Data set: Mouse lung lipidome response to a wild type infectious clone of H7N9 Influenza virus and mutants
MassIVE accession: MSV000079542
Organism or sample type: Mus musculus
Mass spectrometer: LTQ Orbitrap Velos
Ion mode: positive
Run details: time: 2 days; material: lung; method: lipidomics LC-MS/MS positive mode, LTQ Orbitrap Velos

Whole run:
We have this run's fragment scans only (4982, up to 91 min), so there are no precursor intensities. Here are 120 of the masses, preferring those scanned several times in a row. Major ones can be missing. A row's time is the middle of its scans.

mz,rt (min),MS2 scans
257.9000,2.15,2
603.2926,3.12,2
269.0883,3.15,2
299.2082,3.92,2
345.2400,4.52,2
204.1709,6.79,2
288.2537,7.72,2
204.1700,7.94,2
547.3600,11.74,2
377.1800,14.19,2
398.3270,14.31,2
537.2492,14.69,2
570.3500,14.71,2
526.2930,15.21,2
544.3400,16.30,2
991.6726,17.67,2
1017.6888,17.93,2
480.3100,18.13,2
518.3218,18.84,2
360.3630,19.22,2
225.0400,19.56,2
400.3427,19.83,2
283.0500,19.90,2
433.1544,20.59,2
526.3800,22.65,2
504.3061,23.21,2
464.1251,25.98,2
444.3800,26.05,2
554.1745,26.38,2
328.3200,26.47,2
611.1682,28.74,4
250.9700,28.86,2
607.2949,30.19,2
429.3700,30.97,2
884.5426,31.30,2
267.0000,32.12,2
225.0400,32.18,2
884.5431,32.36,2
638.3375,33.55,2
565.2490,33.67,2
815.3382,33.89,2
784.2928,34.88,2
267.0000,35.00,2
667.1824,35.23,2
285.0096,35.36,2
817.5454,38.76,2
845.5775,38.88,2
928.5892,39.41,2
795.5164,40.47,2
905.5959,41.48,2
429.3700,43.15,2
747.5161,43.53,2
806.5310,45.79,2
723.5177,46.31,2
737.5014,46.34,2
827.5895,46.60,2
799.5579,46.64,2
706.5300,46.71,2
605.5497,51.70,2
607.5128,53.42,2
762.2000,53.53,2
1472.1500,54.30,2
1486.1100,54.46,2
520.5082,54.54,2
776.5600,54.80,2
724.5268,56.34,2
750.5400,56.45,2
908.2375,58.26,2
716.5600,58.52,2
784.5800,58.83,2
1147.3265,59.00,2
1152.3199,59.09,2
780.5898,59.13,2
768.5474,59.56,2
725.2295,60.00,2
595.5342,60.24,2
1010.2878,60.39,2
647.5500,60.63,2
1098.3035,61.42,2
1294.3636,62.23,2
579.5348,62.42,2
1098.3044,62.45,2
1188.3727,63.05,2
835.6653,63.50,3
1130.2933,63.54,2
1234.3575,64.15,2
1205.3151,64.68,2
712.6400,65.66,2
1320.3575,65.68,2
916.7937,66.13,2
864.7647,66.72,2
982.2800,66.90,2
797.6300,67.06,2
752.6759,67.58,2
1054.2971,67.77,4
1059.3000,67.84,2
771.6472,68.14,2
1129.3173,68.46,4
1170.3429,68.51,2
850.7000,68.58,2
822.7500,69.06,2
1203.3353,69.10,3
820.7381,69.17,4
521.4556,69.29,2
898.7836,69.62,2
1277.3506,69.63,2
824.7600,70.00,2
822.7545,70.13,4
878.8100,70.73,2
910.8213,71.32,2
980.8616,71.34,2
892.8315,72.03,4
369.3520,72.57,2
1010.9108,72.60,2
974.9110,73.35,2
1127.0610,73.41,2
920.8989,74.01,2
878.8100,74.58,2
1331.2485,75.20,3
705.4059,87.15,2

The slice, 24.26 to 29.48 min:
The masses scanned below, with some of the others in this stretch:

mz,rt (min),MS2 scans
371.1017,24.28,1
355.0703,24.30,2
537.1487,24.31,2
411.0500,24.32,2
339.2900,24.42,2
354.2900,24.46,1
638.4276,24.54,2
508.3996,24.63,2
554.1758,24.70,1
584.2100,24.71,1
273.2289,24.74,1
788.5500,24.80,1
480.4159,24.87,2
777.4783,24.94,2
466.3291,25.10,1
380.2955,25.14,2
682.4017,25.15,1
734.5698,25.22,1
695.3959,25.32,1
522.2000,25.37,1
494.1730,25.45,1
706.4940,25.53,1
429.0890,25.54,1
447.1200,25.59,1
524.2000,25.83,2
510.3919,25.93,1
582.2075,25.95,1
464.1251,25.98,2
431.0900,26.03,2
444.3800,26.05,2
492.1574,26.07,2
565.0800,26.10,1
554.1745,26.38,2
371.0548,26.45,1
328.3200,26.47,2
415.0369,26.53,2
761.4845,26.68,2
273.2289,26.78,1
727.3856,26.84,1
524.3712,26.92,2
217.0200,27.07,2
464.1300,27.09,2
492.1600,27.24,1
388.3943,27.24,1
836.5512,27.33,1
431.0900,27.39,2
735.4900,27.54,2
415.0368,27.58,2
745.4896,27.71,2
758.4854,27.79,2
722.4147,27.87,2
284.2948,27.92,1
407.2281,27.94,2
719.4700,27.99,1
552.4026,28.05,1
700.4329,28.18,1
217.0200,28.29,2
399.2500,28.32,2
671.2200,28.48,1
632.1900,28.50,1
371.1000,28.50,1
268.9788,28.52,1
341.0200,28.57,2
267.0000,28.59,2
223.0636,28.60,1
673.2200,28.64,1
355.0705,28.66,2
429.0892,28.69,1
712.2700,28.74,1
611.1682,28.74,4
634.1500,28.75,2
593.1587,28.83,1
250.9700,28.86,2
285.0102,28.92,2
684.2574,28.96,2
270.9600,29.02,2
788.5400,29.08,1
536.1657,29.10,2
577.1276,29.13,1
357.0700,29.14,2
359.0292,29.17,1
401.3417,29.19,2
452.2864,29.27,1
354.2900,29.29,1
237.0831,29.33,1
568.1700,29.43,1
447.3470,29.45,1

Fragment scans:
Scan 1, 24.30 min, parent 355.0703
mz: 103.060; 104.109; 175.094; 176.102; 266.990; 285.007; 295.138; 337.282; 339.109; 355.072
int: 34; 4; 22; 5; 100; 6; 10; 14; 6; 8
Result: Reads as siloxane background ion. A better scan would help confirm this.

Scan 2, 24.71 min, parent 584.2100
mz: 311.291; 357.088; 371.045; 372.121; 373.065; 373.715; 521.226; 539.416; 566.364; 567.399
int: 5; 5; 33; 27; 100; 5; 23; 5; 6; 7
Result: Formula candidates: C28H35NNaO11+, score 0.17.

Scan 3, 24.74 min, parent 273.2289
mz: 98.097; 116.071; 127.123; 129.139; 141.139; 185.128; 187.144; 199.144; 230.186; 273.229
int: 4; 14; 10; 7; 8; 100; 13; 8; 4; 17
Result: C13H29N4O2+; most likely C13H28N4O2 as [M+H]+. No structure assigned.

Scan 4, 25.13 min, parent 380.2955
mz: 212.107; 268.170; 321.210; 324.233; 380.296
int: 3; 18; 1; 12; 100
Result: C26H38NO+; most likely C26H37NO as [M+H]+. No structure assigned.
Ranked candidates for C26H37NO [M+H]+: 2-phenyl-N-(2,4,6-tritert-butylphenyl)acetamide, CC(C)(C)c1cc(C(C)(C)C)c(NC(=O)Cc2ccccc2)c(C(C)(C)C)c1: 0.22; Cc1ccc(C(=O)Nc2c(C(C)(C)C)cc(C(C)(C)C)cc2C(C)(C)C)cc1 (in silico): 0.04; not listed: 0.74

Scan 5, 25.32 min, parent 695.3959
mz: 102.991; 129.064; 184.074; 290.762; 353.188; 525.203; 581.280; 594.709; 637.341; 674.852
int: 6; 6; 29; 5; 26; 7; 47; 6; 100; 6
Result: Formula candidates: C32H59N2O14+, score 0.10.

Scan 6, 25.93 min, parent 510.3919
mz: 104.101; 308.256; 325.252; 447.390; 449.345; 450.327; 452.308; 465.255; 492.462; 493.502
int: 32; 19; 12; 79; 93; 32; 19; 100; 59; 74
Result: Ion formula C26H57NO6P+; adduct and structure open. A better scan would help confirm this. Some main peaks are unassigned, so the spectrum may be mixed.

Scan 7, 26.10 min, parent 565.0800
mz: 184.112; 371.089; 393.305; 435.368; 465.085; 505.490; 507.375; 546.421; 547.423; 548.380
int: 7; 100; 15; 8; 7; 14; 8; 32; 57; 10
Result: Best ion formula, uncertain: C16H27N2O16P2+. A better scan would help confirm this.

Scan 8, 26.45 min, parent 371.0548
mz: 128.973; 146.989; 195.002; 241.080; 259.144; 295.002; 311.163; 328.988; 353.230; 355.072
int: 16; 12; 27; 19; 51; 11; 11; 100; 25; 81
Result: Reads as metal adduct ion. A better scan would help confirm this.

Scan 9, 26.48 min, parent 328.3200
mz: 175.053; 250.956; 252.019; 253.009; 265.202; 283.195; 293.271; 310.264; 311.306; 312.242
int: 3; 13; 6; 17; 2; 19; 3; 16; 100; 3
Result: Best ion formula, uncertain: C20H42NO2+. A better scan would help confirm this. Some main peaks are unassigned, so the spectrum may be mixed.

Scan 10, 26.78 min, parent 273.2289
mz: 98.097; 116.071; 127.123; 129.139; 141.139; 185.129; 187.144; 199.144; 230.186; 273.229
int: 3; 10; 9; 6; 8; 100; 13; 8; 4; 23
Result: C13H29N4O2+; most likely C13H28N4O2 as [M+H]+. No structure assigned.

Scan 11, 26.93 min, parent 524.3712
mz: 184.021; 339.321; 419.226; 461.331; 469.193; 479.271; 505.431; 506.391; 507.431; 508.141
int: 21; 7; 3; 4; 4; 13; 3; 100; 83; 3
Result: Best ion formula, uncertain: C26H55NO7P+. Some main peaks are unassigned, so the spectrum may be mixed.

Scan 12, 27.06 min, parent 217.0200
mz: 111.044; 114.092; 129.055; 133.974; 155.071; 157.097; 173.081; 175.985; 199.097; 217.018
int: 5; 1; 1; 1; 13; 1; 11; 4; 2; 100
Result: No confident match or formula.

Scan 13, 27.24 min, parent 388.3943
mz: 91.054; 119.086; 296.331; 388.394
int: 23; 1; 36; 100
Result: Peaks explained: 296.331 C20H42N+, 91.054 C7H7+. [M]+ of C27H50N: N-Benzyldimethylstearyl ammonium, CCCCCCCCCCCCCCCCCC[N+](C)(C)Cc1ccccc1, or an isomer much like it. Class: Benzene and substituted derivatives.

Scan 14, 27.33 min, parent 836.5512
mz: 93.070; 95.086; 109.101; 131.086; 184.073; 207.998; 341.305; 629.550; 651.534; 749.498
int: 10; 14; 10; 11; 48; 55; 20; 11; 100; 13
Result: By mass alone: 131.086 C10H11+, 109.101 C8H13+, 95.086 C7H11+, 93.070 C7H9+.

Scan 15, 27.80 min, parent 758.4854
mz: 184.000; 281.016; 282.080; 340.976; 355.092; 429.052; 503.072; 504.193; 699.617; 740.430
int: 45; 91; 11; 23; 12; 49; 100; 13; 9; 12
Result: Best ion formula, uncertain: C44H64N5O6+. Another ion of the same compound would help confirm this. Some main peaks are unassigned, so the spectrum may be mixed.

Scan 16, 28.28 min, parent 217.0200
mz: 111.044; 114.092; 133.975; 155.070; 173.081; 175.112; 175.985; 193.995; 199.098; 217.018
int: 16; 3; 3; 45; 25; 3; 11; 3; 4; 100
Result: No confident match or formula.

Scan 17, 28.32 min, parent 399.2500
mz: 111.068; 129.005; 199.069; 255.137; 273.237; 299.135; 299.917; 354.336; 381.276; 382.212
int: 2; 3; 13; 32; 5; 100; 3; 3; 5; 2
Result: Best ion formula, uncertain: C18H40O7P+. Some main peaks are unassigned, so the spectrum may be mixed.

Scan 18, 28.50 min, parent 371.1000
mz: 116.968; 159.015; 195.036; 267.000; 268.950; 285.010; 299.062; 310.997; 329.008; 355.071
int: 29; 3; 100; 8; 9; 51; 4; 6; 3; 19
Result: Reads as siloxane background ion.

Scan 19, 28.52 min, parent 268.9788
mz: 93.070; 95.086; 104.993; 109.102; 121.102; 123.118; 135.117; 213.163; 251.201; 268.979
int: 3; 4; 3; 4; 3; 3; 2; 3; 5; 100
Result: No confident match or formula.

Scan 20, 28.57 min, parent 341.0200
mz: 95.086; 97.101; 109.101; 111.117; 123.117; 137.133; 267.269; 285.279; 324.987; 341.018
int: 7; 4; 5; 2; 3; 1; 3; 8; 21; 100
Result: By mass alone: 123.117 C9H15+, 111.117 C8H15+, 109.101 C8H13+, 97.101 C7H13+, 95.086 C7H11+.

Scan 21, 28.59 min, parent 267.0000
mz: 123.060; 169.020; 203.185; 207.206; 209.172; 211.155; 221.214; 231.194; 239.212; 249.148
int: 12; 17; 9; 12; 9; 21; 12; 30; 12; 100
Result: Reads as inorganic or metal-containing ion. A better scan would help confirm this.

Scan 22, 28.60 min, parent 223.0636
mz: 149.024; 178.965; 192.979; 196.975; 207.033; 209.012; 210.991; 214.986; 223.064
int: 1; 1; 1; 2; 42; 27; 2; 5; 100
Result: Reads as siloxane background ion.

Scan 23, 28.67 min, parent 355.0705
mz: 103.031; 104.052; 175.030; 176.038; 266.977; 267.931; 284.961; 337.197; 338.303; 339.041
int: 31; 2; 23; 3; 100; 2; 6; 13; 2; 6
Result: Reads as siloxane background ion. A better scan would help confirm this.

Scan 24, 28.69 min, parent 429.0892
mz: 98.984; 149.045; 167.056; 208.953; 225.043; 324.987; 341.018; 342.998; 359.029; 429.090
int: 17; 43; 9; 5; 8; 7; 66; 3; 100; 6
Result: Reads as siloxane background ion.

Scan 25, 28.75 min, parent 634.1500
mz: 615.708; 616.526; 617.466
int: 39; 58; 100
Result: Best ion formula, uncertain: C39H24NO8+.

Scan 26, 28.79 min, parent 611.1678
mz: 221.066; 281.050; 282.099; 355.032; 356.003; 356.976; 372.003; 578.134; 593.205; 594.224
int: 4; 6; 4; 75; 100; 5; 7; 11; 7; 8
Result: Reads as siloxane background ion. A better scan would help confirm this.

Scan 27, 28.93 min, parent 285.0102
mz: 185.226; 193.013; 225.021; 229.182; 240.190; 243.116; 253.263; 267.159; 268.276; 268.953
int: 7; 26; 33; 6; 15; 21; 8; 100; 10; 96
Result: Reads as inorganic or metal-containing ion. A better scan would help confirm this.

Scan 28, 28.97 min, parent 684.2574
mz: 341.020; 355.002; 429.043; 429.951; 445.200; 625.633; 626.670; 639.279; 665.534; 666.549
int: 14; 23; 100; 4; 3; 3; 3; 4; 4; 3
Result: Reads as siloxane background ion. A better scan would help confirm this.

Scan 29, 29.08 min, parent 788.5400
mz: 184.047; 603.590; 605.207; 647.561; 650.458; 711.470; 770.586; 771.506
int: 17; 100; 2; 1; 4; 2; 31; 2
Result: Best ion formula, uncertain: C42H79NO10P+. A better scan would help confirm this.

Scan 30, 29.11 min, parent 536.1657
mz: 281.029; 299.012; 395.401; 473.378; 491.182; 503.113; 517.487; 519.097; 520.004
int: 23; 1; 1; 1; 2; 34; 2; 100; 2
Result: Reads as siloxane background ion. A better scan would help confirm this.

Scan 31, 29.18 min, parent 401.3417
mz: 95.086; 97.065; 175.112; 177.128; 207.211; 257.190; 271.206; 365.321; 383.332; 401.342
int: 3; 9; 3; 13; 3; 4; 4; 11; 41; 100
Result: Assigned ions: 383.332 C27H43O+, 365.321 C27H41+, 271.206 C19H27O+, 257.190 C18H25O+, 177.128 C12H17O+, 97.065 C6H9O+. Level 3: C27H44O2 | [M+H]+ | 7-alpha-hydroxy-4-cholesten-3-one or isomer | CC12CCC3C(C(O)CC4=CC(=O)CCC43C)C1CCC2C(C)CCCC(C)C The spectrum does not separate it from 7alpha-Hydroxy-4-cholesten-3-one (CC(C)CCCC(C)C1CCC2C3C(O)C=C4CC(=O)CCC4(C)C3CCC12C).

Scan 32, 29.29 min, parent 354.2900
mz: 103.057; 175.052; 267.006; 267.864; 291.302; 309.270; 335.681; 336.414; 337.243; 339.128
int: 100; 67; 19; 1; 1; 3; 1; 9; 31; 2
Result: Reads as siloxane background ion. A better scan would help confirm this.

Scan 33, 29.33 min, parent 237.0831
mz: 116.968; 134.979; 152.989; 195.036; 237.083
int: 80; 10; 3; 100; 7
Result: Reads as inorganic or metal-containing ion.

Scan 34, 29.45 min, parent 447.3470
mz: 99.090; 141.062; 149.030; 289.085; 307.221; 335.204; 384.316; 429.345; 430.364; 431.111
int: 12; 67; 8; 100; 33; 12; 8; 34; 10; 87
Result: Ion formula C28H47O4+; adduct and structure open. A better scan would help confirm this. Some main peaks are unassigned, so the spectrum may be mixed.

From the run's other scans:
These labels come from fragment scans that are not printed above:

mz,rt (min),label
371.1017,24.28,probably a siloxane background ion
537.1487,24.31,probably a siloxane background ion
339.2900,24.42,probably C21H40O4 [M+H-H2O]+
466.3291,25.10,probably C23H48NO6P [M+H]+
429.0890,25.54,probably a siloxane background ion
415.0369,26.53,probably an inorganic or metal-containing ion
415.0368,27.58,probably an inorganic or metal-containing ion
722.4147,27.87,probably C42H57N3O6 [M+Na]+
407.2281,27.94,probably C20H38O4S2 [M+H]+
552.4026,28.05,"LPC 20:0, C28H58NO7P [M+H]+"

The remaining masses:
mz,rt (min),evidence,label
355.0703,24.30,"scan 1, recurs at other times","probably a siloxane background ion (perhaps background, or a peak's tail)"
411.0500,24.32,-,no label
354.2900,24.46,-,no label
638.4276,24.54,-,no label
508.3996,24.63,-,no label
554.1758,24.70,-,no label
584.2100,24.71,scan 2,no label
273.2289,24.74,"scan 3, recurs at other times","probably C13H28N4O2 [M+H]+ (perhaps background, or a peak's tail)"
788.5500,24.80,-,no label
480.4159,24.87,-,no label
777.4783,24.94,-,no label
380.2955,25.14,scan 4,probably C26H37NO [M+H]+
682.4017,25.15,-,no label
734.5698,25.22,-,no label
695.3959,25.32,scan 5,no label
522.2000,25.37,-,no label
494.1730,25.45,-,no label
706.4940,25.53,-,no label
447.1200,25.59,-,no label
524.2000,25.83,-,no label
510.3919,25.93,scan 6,probably C26H57NO6P+ (the spectrum may be mixed)
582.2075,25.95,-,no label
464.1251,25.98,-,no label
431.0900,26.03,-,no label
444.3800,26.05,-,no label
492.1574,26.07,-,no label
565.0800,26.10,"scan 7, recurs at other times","tentatively C16H27N2O16P2+ (perhaps background, or a peak's tail)"
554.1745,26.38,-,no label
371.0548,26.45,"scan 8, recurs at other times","probably a metal adduct ion (perhaps background, or a peak's tail)"
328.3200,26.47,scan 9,tentatively C20H42NO2+ (the spectrum may be mixed)
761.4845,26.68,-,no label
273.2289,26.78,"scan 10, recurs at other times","probably C13H28N4O2 [M+H]+ (perhaps background, or a peak's tail)"
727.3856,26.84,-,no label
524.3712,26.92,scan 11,tentatively C26H55NO7P+ (the spectrum may be mixed)
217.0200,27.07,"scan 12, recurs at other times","no label (perhaps background, or a peak's tail)"
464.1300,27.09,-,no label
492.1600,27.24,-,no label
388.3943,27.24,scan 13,"N-Benzyldimethylstearyl ammonium or an isomer, C27H50N [M]+, usually a lab contaminant"
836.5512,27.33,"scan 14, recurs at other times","no label (perhaps background, or a peak's tail)"
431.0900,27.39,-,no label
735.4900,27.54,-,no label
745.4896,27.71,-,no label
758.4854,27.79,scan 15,tentatively C44H64N5O6+ (the spectrum may be mixed)
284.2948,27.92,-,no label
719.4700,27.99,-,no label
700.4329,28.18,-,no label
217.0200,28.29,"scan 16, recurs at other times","no label (perhaps background, or a peak's tail)"
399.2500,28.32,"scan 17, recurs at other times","tentatively C18H40O7P+ (the spectrum may be mixed) (perhaps background, or a peak's tail)"
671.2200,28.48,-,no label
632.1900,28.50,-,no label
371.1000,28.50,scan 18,probably a siloxane background ion
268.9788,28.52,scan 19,no label
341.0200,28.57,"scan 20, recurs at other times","no label (perhaps background, or a peak's tail)"
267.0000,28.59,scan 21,probably an inorganic or metal-containing ion
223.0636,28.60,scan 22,probably a siloxane background ion
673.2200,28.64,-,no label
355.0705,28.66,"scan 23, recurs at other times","probably a siloxane background ion (perhaps background, or a peak's tail)"
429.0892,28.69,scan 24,probably a siloxane background ion
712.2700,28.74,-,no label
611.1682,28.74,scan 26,probably a siloxane background ion
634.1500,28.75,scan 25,tentatively C39H24NO8+
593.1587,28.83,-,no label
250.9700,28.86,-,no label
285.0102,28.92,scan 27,probably an inorganic or metal-containing ion
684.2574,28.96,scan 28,probably a siloxane background ion
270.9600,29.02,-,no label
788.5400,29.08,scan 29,tentatively C42H79NO10P+
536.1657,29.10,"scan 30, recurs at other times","probably a siloxane background ion (perhaps background, or a peak's tail)"
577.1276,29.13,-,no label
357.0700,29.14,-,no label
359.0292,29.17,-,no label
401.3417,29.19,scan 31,"tentatively 7-alpha-hydroxy-4-cholesten-3-one or an isomer, C27H44O2 [M+H]+"
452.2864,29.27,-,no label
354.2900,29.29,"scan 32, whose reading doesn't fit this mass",no label
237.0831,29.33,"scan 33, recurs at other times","probably an inorganic or metal-containing ion (perhaps background, or a peak's tail)"
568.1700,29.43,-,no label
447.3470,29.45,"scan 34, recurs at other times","probably C28H47O4+ (the spectrum may be mixed) (perhaps background, or a peak's tail)"